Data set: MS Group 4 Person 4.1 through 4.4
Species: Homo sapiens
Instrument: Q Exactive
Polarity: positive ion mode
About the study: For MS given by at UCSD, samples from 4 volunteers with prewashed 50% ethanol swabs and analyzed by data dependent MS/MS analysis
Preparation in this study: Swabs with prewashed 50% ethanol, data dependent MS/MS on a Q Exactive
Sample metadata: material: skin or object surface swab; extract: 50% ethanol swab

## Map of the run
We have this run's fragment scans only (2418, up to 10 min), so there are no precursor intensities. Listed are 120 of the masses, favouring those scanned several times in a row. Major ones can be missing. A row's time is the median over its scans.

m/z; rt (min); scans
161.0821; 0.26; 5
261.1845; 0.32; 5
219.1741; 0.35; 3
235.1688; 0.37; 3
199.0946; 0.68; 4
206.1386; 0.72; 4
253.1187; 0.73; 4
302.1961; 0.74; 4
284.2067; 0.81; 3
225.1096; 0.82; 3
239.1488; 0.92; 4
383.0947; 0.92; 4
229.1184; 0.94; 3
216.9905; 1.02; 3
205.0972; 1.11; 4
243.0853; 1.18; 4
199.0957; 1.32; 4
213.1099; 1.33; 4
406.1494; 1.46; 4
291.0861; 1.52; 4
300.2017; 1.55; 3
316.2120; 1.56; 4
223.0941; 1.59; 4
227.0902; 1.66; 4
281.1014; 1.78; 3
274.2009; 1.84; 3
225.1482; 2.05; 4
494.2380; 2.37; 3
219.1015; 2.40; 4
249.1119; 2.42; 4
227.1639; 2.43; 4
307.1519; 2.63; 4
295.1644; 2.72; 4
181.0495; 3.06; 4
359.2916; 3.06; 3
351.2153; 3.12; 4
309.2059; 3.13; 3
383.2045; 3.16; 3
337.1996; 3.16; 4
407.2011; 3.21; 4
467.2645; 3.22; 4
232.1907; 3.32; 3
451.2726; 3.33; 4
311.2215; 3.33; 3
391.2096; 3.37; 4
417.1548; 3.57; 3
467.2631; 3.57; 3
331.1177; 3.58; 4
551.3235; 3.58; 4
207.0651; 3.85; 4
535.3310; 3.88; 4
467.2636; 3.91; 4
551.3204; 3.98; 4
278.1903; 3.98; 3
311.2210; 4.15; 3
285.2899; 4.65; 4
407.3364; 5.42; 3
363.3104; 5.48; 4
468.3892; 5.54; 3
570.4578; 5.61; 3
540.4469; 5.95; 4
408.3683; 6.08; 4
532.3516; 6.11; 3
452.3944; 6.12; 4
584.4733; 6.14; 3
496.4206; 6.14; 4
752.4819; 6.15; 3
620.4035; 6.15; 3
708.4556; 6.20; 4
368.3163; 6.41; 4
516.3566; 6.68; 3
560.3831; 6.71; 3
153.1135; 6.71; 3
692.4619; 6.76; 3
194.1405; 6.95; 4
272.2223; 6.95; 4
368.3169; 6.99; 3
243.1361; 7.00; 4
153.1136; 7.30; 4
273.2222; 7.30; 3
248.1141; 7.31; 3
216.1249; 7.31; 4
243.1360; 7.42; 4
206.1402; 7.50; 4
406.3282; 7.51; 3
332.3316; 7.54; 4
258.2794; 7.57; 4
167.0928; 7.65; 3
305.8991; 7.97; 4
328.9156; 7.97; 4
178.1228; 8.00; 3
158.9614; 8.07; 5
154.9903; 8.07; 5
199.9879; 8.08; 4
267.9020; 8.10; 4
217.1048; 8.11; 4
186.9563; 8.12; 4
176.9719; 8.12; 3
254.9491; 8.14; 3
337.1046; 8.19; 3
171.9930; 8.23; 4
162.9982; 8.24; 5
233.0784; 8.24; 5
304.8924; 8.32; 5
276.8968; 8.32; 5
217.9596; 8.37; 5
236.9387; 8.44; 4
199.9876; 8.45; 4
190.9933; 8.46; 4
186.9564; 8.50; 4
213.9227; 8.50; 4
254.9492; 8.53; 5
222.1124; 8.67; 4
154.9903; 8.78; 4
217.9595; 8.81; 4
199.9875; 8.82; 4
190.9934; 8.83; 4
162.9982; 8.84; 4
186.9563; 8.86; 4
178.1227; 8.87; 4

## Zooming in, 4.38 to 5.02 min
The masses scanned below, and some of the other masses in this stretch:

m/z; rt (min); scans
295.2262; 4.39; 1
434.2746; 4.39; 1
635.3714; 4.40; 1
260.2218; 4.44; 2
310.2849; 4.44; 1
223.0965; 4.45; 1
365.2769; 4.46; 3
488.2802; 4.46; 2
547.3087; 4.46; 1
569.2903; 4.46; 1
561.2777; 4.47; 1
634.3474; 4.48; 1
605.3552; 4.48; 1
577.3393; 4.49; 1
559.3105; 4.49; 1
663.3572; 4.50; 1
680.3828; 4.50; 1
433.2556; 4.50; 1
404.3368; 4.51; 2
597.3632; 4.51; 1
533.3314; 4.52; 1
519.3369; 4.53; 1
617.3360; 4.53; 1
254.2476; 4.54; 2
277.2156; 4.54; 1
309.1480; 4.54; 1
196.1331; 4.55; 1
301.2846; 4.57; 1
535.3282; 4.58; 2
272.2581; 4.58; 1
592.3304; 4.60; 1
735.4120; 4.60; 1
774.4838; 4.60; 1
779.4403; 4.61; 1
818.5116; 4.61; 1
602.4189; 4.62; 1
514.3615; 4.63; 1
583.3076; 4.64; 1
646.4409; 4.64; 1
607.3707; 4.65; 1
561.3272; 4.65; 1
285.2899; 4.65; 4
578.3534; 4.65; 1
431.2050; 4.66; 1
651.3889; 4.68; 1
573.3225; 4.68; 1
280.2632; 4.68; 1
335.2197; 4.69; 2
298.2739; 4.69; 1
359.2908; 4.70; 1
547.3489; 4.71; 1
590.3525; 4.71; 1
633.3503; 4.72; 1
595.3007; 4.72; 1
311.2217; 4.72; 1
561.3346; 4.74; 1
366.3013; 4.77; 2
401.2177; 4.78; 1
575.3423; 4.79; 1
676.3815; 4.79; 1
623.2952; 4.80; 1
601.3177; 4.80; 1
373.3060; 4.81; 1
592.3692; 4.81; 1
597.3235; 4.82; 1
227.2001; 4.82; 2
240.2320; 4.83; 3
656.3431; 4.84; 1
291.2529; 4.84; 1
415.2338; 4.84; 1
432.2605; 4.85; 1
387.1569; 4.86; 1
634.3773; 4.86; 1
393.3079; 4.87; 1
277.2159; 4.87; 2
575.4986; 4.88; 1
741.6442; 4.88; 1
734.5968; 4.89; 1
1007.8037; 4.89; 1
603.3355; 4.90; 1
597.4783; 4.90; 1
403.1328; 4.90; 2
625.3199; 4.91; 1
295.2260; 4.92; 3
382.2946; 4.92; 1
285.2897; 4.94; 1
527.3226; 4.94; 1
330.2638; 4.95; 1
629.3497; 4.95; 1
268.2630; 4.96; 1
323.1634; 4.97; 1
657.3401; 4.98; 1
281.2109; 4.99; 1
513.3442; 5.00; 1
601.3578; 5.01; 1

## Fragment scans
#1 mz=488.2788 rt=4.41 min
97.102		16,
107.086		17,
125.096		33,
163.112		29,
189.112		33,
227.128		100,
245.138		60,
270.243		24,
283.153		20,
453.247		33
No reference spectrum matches. Candidate ion formulas, none certain: C23H42N3O6S+ 0.21. Low-mass fragments fit 163.112 C11H15O+, 125.096 C8H13O+, 107.086 C8H11+, 97.102 C7H13+.

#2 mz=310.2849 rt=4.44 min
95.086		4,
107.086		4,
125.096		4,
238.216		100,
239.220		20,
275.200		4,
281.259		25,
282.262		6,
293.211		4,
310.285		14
Tentative composition C18H36N3O+. Another ion of the same compound would help confirm this. Estimated probability 0.51.
Fragment ions: 238.216 = C15H28NO+ (loss of C3H8N2); 281.259 = C17H33N2O+ (loss of CH3N); 310.285 = precursor

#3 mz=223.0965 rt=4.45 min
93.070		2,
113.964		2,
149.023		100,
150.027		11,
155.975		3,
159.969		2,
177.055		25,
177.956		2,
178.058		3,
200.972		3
Diethyl phthalate, CCOC(=O)c1ccccc1C(=O)OCC; C12H14O4, [M+H]+. No standard was run. Estimated probability 0.91. Likely class: Benzene and substituted derivatives.
Structure candidates for C12H14O4 [M+H]+, most likely first: Diethyl phthalate, CCOC(=O)c1ccccc1C(=O)OCC 91%; none of these 9%
Fragment ions: 149.023 = C8H5O3+ (loss of C4H10O); 177.055 = C10H9O3+ (loss of C2H6O)

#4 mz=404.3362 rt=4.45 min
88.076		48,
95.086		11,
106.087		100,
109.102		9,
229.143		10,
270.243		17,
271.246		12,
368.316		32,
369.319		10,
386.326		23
Likely formula C22H45NO5 ([M+H]+, ion C22H46NO5+). Estimated probability 0.94. Likely class: Fatty Acyls.
Structure candidates for C22H45NO5 [M+H]+, most likely first: CCCCCCCCC(O)C(O)CCCCCCCC(=O)N(CCO)CCO (in silico) 15%; none of these 85%
Fragment ions: 88.076 = C4H10NO+; 95.086 = C7H11+; 106.087 = C4H12NO2+; 109.102 = C8H13+; 270.243 = C16H32NO2+; 368.316 = C22H42NO3+ (loss of 2 H2O); 386.326 = C22H44NO4+ (loss of H2O)

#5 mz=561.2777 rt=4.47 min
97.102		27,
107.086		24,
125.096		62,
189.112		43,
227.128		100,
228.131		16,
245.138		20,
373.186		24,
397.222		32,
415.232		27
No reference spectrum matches. No formula scored well. Low-mass fragments fit 125.096 C8H13O+, 107.086 C8H11+, 97.102 C7H13+.

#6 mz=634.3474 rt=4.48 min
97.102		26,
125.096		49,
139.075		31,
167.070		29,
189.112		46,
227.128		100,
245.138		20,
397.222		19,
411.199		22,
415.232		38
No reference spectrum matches. No formula scored well. Low-mass fragments fit 125.096 C8H13O+, 97.102 C7H13+.

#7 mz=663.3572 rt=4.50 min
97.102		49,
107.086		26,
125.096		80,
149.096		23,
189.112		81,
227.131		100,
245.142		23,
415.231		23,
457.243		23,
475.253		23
Likely formula C32H54O14 ([M+H]+, ion C32H55O14+). Estimated probability 0.89.
Fragment ions: 97.102 = C7H13+; 107.086 = C8H11+; 125.096 = C8H13O+; 149.096 = C10H13O+; 189.112 = C9H17O4+; 415.231 = C21H35O8+; 457.243 = C23H37O9+; 475.253 = C23H39O10+

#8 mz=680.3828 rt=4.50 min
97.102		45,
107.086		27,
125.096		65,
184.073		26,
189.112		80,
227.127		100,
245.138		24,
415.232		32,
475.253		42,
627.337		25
Appears at about the same time as scan 7, and together they fit one molecule, C32H54O14, as [M+H]+ there and [M+NH4]+ here. The ion is then C32H58NO14+.
Fragment ions: 97.102 = C7H13+; 107.086 = C8H11+; 125.096 = C8H13O+; 189.112 = C9H17O4+; 227.127 = C12H19O4+; 245.138 = C12H21O5+; 415.232 = C21H35O8+; 475.253 = C23H39O10+; 627.337 = C32H51O12+ (loss of 2 H2O + NH3)

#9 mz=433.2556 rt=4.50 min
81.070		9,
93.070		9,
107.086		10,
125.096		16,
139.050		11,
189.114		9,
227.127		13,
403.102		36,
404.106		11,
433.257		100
Tentative composition C23H38NaO6+. Another ion of the same compound would help confirm this.

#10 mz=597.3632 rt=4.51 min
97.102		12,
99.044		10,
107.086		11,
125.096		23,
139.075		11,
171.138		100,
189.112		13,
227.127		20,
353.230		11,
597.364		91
Level 4: C32H52O10 | [M+H]+.
Fragment ions: 97.102 = C7H13+; 99.044 = C5H7O2+; 107.086 = C8H11+; 125.096 = C8H13O+; 139.075 = C8H11O2+; 171.138 = C10H19O2+; 189.112 = C9H17O4+; 227.127 = C12H19O4+; 597.364 = precursor

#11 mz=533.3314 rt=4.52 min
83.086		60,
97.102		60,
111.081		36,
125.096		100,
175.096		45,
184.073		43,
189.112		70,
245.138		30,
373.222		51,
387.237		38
Formula C27H48O10 ([M+H]+), rings plus double bonds: 4. No structure assigned.
Fragment ions: 83.086 = C6H11+; 97.102 = C7H13+; 111.081 = C7H11O+; 125.096 = C8H13O+; 175.096 = C8H15O4+; 189.112 = C9H17O4+; 245.138 = C12H21O5+; 373.222 = C19H33O7+; 387.237 = C20H35O7+

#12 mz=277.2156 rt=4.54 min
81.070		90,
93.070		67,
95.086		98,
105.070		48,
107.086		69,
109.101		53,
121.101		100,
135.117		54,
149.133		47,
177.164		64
Ion formula C18H29O2+; adduct and structure open. Estimated probability 1.00.
Fragment ions: 81.070 = C6H9+; 93.070 = C7H9+; 95.086 = C7H11+; 105.070 = C8H9+; 107.086 = C8H11+; 109.101 = C8H13+; 121.101 = C9H13+; 135.117 = C10H15+; 149.133 = C11H17+; 177.164 = C13H21+

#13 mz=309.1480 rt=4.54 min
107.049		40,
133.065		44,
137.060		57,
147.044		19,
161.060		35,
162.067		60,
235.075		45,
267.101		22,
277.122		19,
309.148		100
Ion formula C20H21O3+; adduct and structure open. Estimated probability 0.98.
Fragment ions: 107.049 = C7H7O+; 133.065 = C9H9O+; 137.060 = C8H9O2+; 147.044 = C9H7O2+; 161.060 = C10H9O2+; 162.067 = C10H10O2+•; 235.075 = C16H11O2+ (loss of C4H10O); 267.101 = C17H15O3+ (loss of C3H6); 277.122 = C19H17O2+ (loss of CH4O); 309.148 = precursor

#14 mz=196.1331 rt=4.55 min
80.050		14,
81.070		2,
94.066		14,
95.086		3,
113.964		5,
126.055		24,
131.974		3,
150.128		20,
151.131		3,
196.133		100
Ion formula C11H18NO2+; adduct and structure open. Estimated probability 0.99.
Fragment ions: 80.050 = C5H6N+; 81.070 = C6H9+; 94.066 = C6H8N+; 95.086 = C7H11+; 126.055 = C6H8NO2+ (loss of C5H10); 150.128 = C10H16N+ (loss of CH2O2); 196.133 = precursor

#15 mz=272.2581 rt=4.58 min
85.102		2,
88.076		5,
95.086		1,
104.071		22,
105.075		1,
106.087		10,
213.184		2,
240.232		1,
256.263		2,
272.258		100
Ion formula C16H34NO2+; adduct and structure open. Estimated probability 0.99.
Fragment ions: 85.102 = C6H13+; 88.076 = C4H10NO+; 95.086 = C7H11+; 104.071 = C4H10NO2+; 106.087 = C4H12NO2+; 213.184 = C13H25O2+ (loss of C3H9N); 272.258 = precursor

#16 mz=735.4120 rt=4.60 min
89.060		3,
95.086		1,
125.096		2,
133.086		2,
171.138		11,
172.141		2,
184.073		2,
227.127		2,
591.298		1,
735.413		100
Tentative composition C34H64NaO15+. Another ion of the same compound would help confirm this. Estimated probability 0.69.
Fragment ions: 89.060 = C4H9O2+; 95.086 = C7H11+; 125.096 = C8H13O+; 133.086 = C6H13O3+; 171.138 = C10H19O2+; 227.127 = C12H19O4+; 591.298 = C26H48NaO13+; 735.413 = precursor

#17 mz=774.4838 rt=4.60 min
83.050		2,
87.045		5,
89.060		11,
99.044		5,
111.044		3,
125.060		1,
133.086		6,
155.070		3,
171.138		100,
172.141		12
[M+NH4]+ of C36H68O16; best candidate, uncertain: CCCCCCCC(=O)OCCOCCOCCOCCOCCOCCOCCOCCOCCOCCOCCOC(=O)CCCCC(=O)O. Estimated probability 0.68.
Structure candidates for C36H68O16 [M+NH4]+, most likely first: CCCCCCCC(=O)OCCOCCOCCOCCOCCOCCOCCOCCOCCOCCOCCOC(=O)CCCCC(=O)O 68%; none of these 32%
Fragment ions: 87.045 = C4H7O2+; 89.060 = C4H9O2+; 99.044 = C5H7O2+; 133.086 = C6H13O3+; 171.138 = C10H19O2+

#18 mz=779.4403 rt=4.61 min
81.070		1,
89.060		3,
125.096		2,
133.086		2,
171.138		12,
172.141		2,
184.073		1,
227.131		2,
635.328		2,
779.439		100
Comes out with scan 17, and together they fit one molecule, C36H68O16, as [M+NH4]+ there and [M+Na]+ here. [M+Na]+ of C36H68O16; best candidate, uncertain: CCCCCCCC(=O)OCCOCCOCCOCCOCCOCCOCCOCCOCCOCCOCCOC(=O)CCCCC(=O)O. Another ion of the same compound would help confirm this. Estimated probability 0.62.
Fragment ions: 81.070 = C6H9+; 89.060 = C4H9O2+; 125.096 = C8H13O+; 133.086 = C6H13O3+; 171.138 = C10H19O2+; 779.439 = precursor

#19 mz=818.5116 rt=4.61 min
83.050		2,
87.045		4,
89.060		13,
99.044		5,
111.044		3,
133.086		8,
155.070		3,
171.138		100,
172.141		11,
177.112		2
Likely formula C38H72O17 ([M+NH4]+, ion C38H76NO17+). Estimated probability 0.77.
Structure candidates for C38H72O17 [M+NH4]+, most likely first: CCCCCCCC(=O)OCCOCCOCCOCCOCCOCCOCCOCCOCCOCCOCCOCCOC(=O)CCCCC(=O)O 50%; CCCCC(CC)C(=O)OCCOCCOCCOCCOCCOCCOCCOCCOCCOCCOCCOCCOC(=O)CCCCC(=O)O 4%; none of these 46%
Fragment ions: 87.045 = C4H7O2+; 89.060 = C4H9O2+; 99.044 = C5H7O2+; 133.086 = C6H13O3+; 171.138 = C10H19O2+

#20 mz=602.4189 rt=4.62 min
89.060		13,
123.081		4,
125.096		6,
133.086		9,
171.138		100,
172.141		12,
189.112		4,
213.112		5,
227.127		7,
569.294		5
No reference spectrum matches. Candidate ion formulas, none certain: C39H56NO4+ 0.09. Low-mass fragments fit 171.138 C10H19O2+, 133.086 C6H13O3+, 125.096 C8H13O+, 89.060 C4H9O2+.

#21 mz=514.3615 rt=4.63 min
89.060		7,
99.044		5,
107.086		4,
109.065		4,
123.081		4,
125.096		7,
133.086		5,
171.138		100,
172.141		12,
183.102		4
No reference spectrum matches. Candidate ion formulas, none certain: C28H49N3NaO4+ 0.23. Low-mass fragments fit 171.138 C10H19O2+, 133.086 C6H13O3+, 125.096 C8H13O+, 99.044 C5H7O2+, 89.060 C4H9O2+.

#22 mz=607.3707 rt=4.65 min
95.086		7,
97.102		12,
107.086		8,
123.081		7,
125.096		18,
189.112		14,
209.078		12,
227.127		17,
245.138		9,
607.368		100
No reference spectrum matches. No formula scored well. Low-mass fragments fit 125.096 C8H13O+, 123.081 C8H11O+, 107.086 C8H11+, 97.102 C7H13+, 95.086 C7H11+.

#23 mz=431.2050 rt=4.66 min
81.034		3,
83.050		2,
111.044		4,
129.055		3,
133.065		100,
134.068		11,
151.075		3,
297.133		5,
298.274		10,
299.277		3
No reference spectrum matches. Candidate ion formulas, none certain: C24H31O7+ 0.13.

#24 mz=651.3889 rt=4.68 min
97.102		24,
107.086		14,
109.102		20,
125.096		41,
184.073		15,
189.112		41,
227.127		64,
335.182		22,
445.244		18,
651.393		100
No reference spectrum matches. No formula scored well. Low-mass fragments fit 125.096 C8H13O+, 109.102 C8H13+, 107.086 C8H11+, 97.102 C7H13+.

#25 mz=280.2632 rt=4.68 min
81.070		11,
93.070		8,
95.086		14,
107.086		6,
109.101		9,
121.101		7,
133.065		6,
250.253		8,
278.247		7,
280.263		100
Ion formula C18H34NO+; adduct and structure open. Estimated probability 0.99.
Fragment ions: 81.070 = C6H9+; 93.070 = C7H9+; 95.086 = C7H11+; 107.086 = C8H11+; 109.101 = C8H13+; 121.101 = C9H13+; 250.253 = C17H32N+ (loss of CH2O); 280.263 = precursor

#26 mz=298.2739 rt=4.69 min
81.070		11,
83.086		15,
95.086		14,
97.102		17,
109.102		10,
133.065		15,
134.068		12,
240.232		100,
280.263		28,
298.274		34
Ion formula C18H36NO2+; adduct and structure open. Estimated probability 0.99.
Fragment ions: 81.070 = C6H9+; 83.086 = C6H11+; 95.086 = C7H11+; 97.102 = C7H13+; 109.102 = C8H13+; 240.232 = C15H30NO+ (loss of C3H6O); 280.263 = C18H34NO+ (loss of H2O); 298.274 = precursor

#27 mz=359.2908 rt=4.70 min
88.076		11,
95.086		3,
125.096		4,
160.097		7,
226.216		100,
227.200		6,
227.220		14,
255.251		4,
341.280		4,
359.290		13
Tentative composition C19H39N2O4+. Estimated probability 0.73.
Structure candidates for C19H38N2O4 [M+H]+, most likely first: CCCCCCCCCCCC(=O)NCCN(CCO)C(C)C(=O)O 14%; CCCCCCCCCCCC(=O)NCCN(CCO)CCC(=O)O 11%; none of these 75%
Fragment ions: 88.076 = C4H10NO+; 160.097 = C7H14NO3+; 226.216 = C14H28NO+; 227.200 = C14H27O2+; 341.280 = C19H37N2O3+ (loss of H2O); 359.290 = precursor

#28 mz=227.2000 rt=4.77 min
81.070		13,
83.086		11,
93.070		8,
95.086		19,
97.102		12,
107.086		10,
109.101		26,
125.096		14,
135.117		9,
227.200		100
Ion formula C14H27O2+; adduct and structure open. Estimated probability 1.00.
Fragment ions: 81.070 = C6H9+; 83.086 = C6H11+; 93.070 = C7H9+; 95.086 = C7H11+; 97.102 = C7H13+; 107.086 = C8H11+; 109.101 = C8H13+; 125.096 = C8H13O+; 227.200 = precursor

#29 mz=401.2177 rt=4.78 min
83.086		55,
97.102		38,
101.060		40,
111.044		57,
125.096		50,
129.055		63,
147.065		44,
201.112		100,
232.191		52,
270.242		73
Ion formula C20H33O8+; adduct and structure open. Estimated probability 0.91.
Fragment ions: 83.086 = C6H11+; 97.102 = C7H13+; 101.060 = C5H9O2+; 111.044 = C6H7O2+; 125.096 = C8H13O+; 129.055 = C6H9O3+; 147.065 = C6H11O4+; 201.112 = C10H17O4+

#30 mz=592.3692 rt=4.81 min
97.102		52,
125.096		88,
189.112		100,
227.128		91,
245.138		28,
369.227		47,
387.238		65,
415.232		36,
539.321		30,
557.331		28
Likely formula C29H50O11 ([M+NH4]+, ion C29H54NO11+). Estimated probability 1.00.
Fragment ions: 97.102 = C7H13+; 125.096 = C8H13O+; 189.112 = C9H17O4+; 227.128 = C12H19O4+; 245.138 = C12H21O5+; 369.227 = C20H33O6+; 387.238 = C20H35O7+; 415.232 = C21H35O8+; 539.321 = C29H47O9+ (loss of 2 H2O + NH3); 557.331 = C29H49O10+ (loss of H2O + NH3)

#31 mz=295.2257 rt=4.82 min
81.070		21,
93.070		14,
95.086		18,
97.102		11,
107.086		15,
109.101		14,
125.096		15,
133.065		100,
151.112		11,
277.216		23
Likely formula C18H30O3 ([M+H]+, ion C18H31O3+). Estimated probability 0.92.
Fragment ions: 81.070 = C6H9+; 93.070 = C7H9+; 95.086 = C7H11+; 97.102 = C7H13+; 107.086 = C8H11+; 109.101 = C8H13+; 125.096 = C8H13O+; 133.065 = C9H9O+; 151.112 = C10H15O+; 277.216 = C18H29O2+ (loss of H2O)

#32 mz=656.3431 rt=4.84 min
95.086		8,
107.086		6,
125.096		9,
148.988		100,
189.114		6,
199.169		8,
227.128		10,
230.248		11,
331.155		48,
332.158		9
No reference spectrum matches. No formula scored well. Low-mass fragments fit 125.096 C8H13O+, 107.086 C8H11+, 95.086 C7H11+.

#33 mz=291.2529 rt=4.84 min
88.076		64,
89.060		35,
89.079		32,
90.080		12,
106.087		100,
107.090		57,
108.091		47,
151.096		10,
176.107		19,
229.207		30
Tentative composition C16H35O4+. A better scan would help confirm this. Some main peaks are unassigned, so the spectrum may be mixed.

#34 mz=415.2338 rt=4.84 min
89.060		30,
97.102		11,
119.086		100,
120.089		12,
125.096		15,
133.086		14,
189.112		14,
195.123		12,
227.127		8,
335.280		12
Tentative composition C21H35O8+. A better scan would help confirm this. Estimated probability 0.74.
Fragment ions: 89.060 = C4H9O2+; 97.102 = C7H13+; 119.086 = C9H11+; 125.096 = C8H13O+; 133.086 = C6H13O3+; 189.112 = C9H17O4+; 195.123 = C8H19O5+; 227.127 = C12H19O4+

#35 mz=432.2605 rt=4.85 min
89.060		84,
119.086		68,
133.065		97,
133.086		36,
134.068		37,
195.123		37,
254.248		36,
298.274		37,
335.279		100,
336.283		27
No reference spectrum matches. No formula scored well. Low-mass fragments fit 133.086 C6H13O3+, 119.086 C9H11+, 89.060 C4H9O2+.

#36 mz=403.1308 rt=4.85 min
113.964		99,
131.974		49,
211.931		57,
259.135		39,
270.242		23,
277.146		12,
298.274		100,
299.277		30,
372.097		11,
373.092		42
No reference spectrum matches. No formula scored well.

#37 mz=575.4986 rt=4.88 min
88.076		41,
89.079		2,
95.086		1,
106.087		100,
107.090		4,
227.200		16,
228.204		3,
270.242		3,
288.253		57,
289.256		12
Ion formula C32H67N2O6+; adduct and structure open. Estimated probability 0.99. Likely class: Fatty Acyls.
Fragment ions: 88.076 = C4H10NO+; 106.087 = C4H12NO2+; 227.200 = C14H27O2+; 288.253 = C16H34NO3+

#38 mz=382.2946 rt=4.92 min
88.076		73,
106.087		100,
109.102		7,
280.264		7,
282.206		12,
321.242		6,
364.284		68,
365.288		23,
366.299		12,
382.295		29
Ion formula C22H40NO4+; adduct and structure open. Estimated probability 1.00. Likely class: Fatty Acyls.
Fragment ions: 88.076 = C4H10NO+; 106.087 = C4H12NO2+; 109.102 = C8H13+; 280.264 = C18H34NO+; 282.206 = C16H28NO3+; 321.242 = C20H33O3+ (loss of C2H7NO); 364.284 = C22H38NO3+ (loss of H2O); 382.295 = precursor

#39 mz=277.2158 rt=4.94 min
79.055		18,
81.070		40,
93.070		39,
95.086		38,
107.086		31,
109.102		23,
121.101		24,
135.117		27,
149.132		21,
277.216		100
Comes out with scan 31, and the two masses fit one molecule, C18H30O3, as [M+H]+ there and [M+H-H2O]+ here. That would make the ion C18H29O2+.
Fragment ions: 79.055 = C6H7+; 81.070 = C6H9+; 93.070 = C7H9+; 95.086 = C7H11+; 107.086 = C8H11+; 109.102 = C8H13+; 121.101 = C9H13+; 135.117 = C10H15+; 149.132 = C11H17+; 277.216 = precursor

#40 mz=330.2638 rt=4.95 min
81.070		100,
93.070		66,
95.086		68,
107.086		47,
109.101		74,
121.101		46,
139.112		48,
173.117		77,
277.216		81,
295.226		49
Ion formula C18H36NO4+; adduct and structure open. Estimated probability 1.00.
Fragment ions: 81.070 = C6H9+; 93.070 = C7H9+; 95.086 = C7H11+; 107.086 = C8H11+; 109.101 = C8H13+; 121.101 = C9H13+; 139.112 = C9H15O+; 173.117 = C9H17O3+; 277.216 = C18H29O2+ (loss of 2 H2O + NH3); 295.226 = C18H31O3+ (loss of H2O + NH3)

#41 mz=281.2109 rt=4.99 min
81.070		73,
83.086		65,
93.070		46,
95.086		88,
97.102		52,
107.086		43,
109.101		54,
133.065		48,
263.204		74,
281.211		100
Ion formula C17H29O3+; adduct and structure open. Estimated probability 1.00.
Fragment ions: 81.070 = C6H9+; 83.086 = C6H11+; 93.070 = C7H9+; 95.086 = C7H11+; 97.102 = C7H13+; 107.086 = C8H11+; 109.101 = C8H13+; 133.065 = C9H9O+; 281.211 = precursor

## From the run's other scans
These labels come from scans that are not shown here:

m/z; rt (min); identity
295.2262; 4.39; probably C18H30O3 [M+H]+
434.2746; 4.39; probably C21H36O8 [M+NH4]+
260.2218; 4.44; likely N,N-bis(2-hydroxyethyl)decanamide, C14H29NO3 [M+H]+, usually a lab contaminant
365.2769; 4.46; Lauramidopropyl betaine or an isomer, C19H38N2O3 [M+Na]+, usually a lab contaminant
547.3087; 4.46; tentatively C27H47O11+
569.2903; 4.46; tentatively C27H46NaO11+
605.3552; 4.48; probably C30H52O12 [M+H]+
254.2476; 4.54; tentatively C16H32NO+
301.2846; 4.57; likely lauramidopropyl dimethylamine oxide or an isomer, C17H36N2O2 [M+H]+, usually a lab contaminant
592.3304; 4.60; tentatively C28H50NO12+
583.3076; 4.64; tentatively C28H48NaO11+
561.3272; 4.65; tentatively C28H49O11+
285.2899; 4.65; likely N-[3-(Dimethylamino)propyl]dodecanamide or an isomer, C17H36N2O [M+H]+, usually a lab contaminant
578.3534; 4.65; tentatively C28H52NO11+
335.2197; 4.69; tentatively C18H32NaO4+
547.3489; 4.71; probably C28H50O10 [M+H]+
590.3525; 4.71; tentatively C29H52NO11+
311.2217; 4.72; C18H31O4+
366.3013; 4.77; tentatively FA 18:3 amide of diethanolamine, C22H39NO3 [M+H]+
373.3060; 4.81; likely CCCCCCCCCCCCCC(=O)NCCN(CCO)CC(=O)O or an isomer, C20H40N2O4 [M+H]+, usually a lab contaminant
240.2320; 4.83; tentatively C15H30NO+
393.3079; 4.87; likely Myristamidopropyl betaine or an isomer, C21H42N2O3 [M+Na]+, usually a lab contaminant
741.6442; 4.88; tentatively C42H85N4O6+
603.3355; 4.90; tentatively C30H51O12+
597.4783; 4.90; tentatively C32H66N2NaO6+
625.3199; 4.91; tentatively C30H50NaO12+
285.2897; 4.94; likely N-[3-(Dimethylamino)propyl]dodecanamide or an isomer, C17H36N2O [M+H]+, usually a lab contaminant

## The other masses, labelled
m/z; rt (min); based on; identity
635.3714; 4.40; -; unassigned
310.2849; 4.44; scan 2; tentatively C18H36N3O+
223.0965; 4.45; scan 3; Diethyl phthalate, C12H14O4 [M+H]+, usually a lab contaminant
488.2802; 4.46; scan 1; unassigned
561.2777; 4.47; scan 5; unassigned
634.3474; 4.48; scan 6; unassigned
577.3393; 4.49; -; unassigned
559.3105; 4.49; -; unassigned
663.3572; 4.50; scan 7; probably C32H54O14 [M+H]+
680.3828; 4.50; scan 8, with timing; probably [M+NH4]+ of the molecule that gives 663.3572 (C32H54O14)
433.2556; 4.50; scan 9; tentatively C23H38NaO6+
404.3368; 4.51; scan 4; probably C22H45NO5 [M+H]+
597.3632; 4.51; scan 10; probably C32H52O10 [M+H]+
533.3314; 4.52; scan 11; probably C27H48O10 [M+H]+
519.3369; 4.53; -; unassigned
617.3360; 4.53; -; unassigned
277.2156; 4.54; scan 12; C18H29O2+
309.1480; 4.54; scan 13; C20H21O3+
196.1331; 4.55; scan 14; C11H18NO2+
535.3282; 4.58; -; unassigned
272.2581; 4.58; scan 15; C16H34NO2+
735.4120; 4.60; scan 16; tentatively C34H64NaO15+
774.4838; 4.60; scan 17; tentatively CCCCCCCC(=O)OCCOCCOCCOCCOCCOCCOCCOCCOCCOCCOCCOC(=O)CCCCC(=O)O, C36H68O16 [M+NH4]+, usually a lab contaminant
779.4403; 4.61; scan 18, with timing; probably [M+Na]+ of the molecule that gives 774.4838 (C36H68O16), usually a lab contaminant
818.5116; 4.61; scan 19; probably C38H72O17 [M+NH4]+
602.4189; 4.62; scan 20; unassigned
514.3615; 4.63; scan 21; unassigned
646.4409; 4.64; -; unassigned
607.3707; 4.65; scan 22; unassigned
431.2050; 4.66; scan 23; unassigned
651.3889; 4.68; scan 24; unassigned
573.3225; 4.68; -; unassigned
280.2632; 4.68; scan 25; C18H34NO+
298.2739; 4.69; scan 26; C18H36NO2+
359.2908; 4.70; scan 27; tentatively C19H39N2O4+
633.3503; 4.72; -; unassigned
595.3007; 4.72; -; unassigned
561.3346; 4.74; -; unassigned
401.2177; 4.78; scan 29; C20H33O8+
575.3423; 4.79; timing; probably [M+H]+ of the molecule that gives 592.3692 (C29H50O11)
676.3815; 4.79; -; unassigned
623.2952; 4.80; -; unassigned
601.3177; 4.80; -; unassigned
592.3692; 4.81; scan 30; probably C29H50O11 [M+NH4]+
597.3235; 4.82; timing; probably [M+Na]+ of the molecule that gives 592.3692 (C29H50O11)
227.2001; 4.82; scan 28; C14H27O2+
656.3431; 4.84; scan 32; unassigned
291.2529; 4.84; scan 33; tentatively C16H35O4+ (the spectrum may be mixed)
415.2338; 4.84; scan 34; tentatively C21H35O8+
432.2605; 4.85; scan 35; unassigned
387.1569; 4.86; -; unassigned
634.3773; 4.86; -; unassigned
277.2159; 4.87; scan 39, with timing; probably [M+H-H2O]+ of the molecule that gives 295.2260 (C18H30O3)
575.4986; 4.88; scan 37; C32H67N2O6+
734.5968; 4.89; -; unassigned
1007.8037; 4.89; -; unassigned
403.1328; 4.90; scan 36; unassigned
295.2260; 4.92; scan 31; probably C18H30O3 [M+H]+
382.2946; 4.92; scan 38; C22H40NO4+
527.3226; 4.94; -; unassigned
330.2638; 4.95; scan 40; C18H36NO4+
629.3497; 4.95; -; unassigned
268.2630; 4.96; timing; probably [M+H-NH3]+ of the molecule that gives 285.2897 (likely N-[3-(Dimethylamino)propyl]dodecanamide or an isomer), usually a lab contaminant
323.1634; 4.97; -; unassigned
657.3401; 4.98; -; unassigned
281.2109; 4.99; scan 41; C17H29O3+
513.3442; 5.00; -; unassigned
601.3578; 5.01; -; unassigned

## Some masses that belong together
- At 4.50 min, 2 masses probably come from one molecule, C32H54O14: 663.3572 [M+H]+ and 680.3828 [M+NH4]+.
- At 4.60 min, 2 masses probably come from one molecule, tentatively CCCCCCCC(=O)OCCOCCOCCOCCOCCOCCOCCOCCOCCOCCOCCOC(=O)CCCCC(=O)O (C36H68O16), usually a lab contaminant: 774.4838 [M+NH4]+ and 779.4403 [M+Na]+.
- At 4.81 min, 3 masses probably come from one molecule, C29H50O11: 592.3692 [M+NH4]+, 575.3423 [M+H]+ and 597.3235 [M+Na]+.
- At 4.92 min, 2 masses probably come from one molecule, C18H30O3: 295.2260 [M+H]+ and 277.2159 [M+H-H2O]+.
- At 4.94 min, 2 masses probably come from one molecule, likely N-[3-(Dimethylamino)propyl]dodecanamide or an isomer (C17H36N2O), usually a lab contaminant: 285.2897 [M+H]+ and 268.2630 [M+H-NH3]+.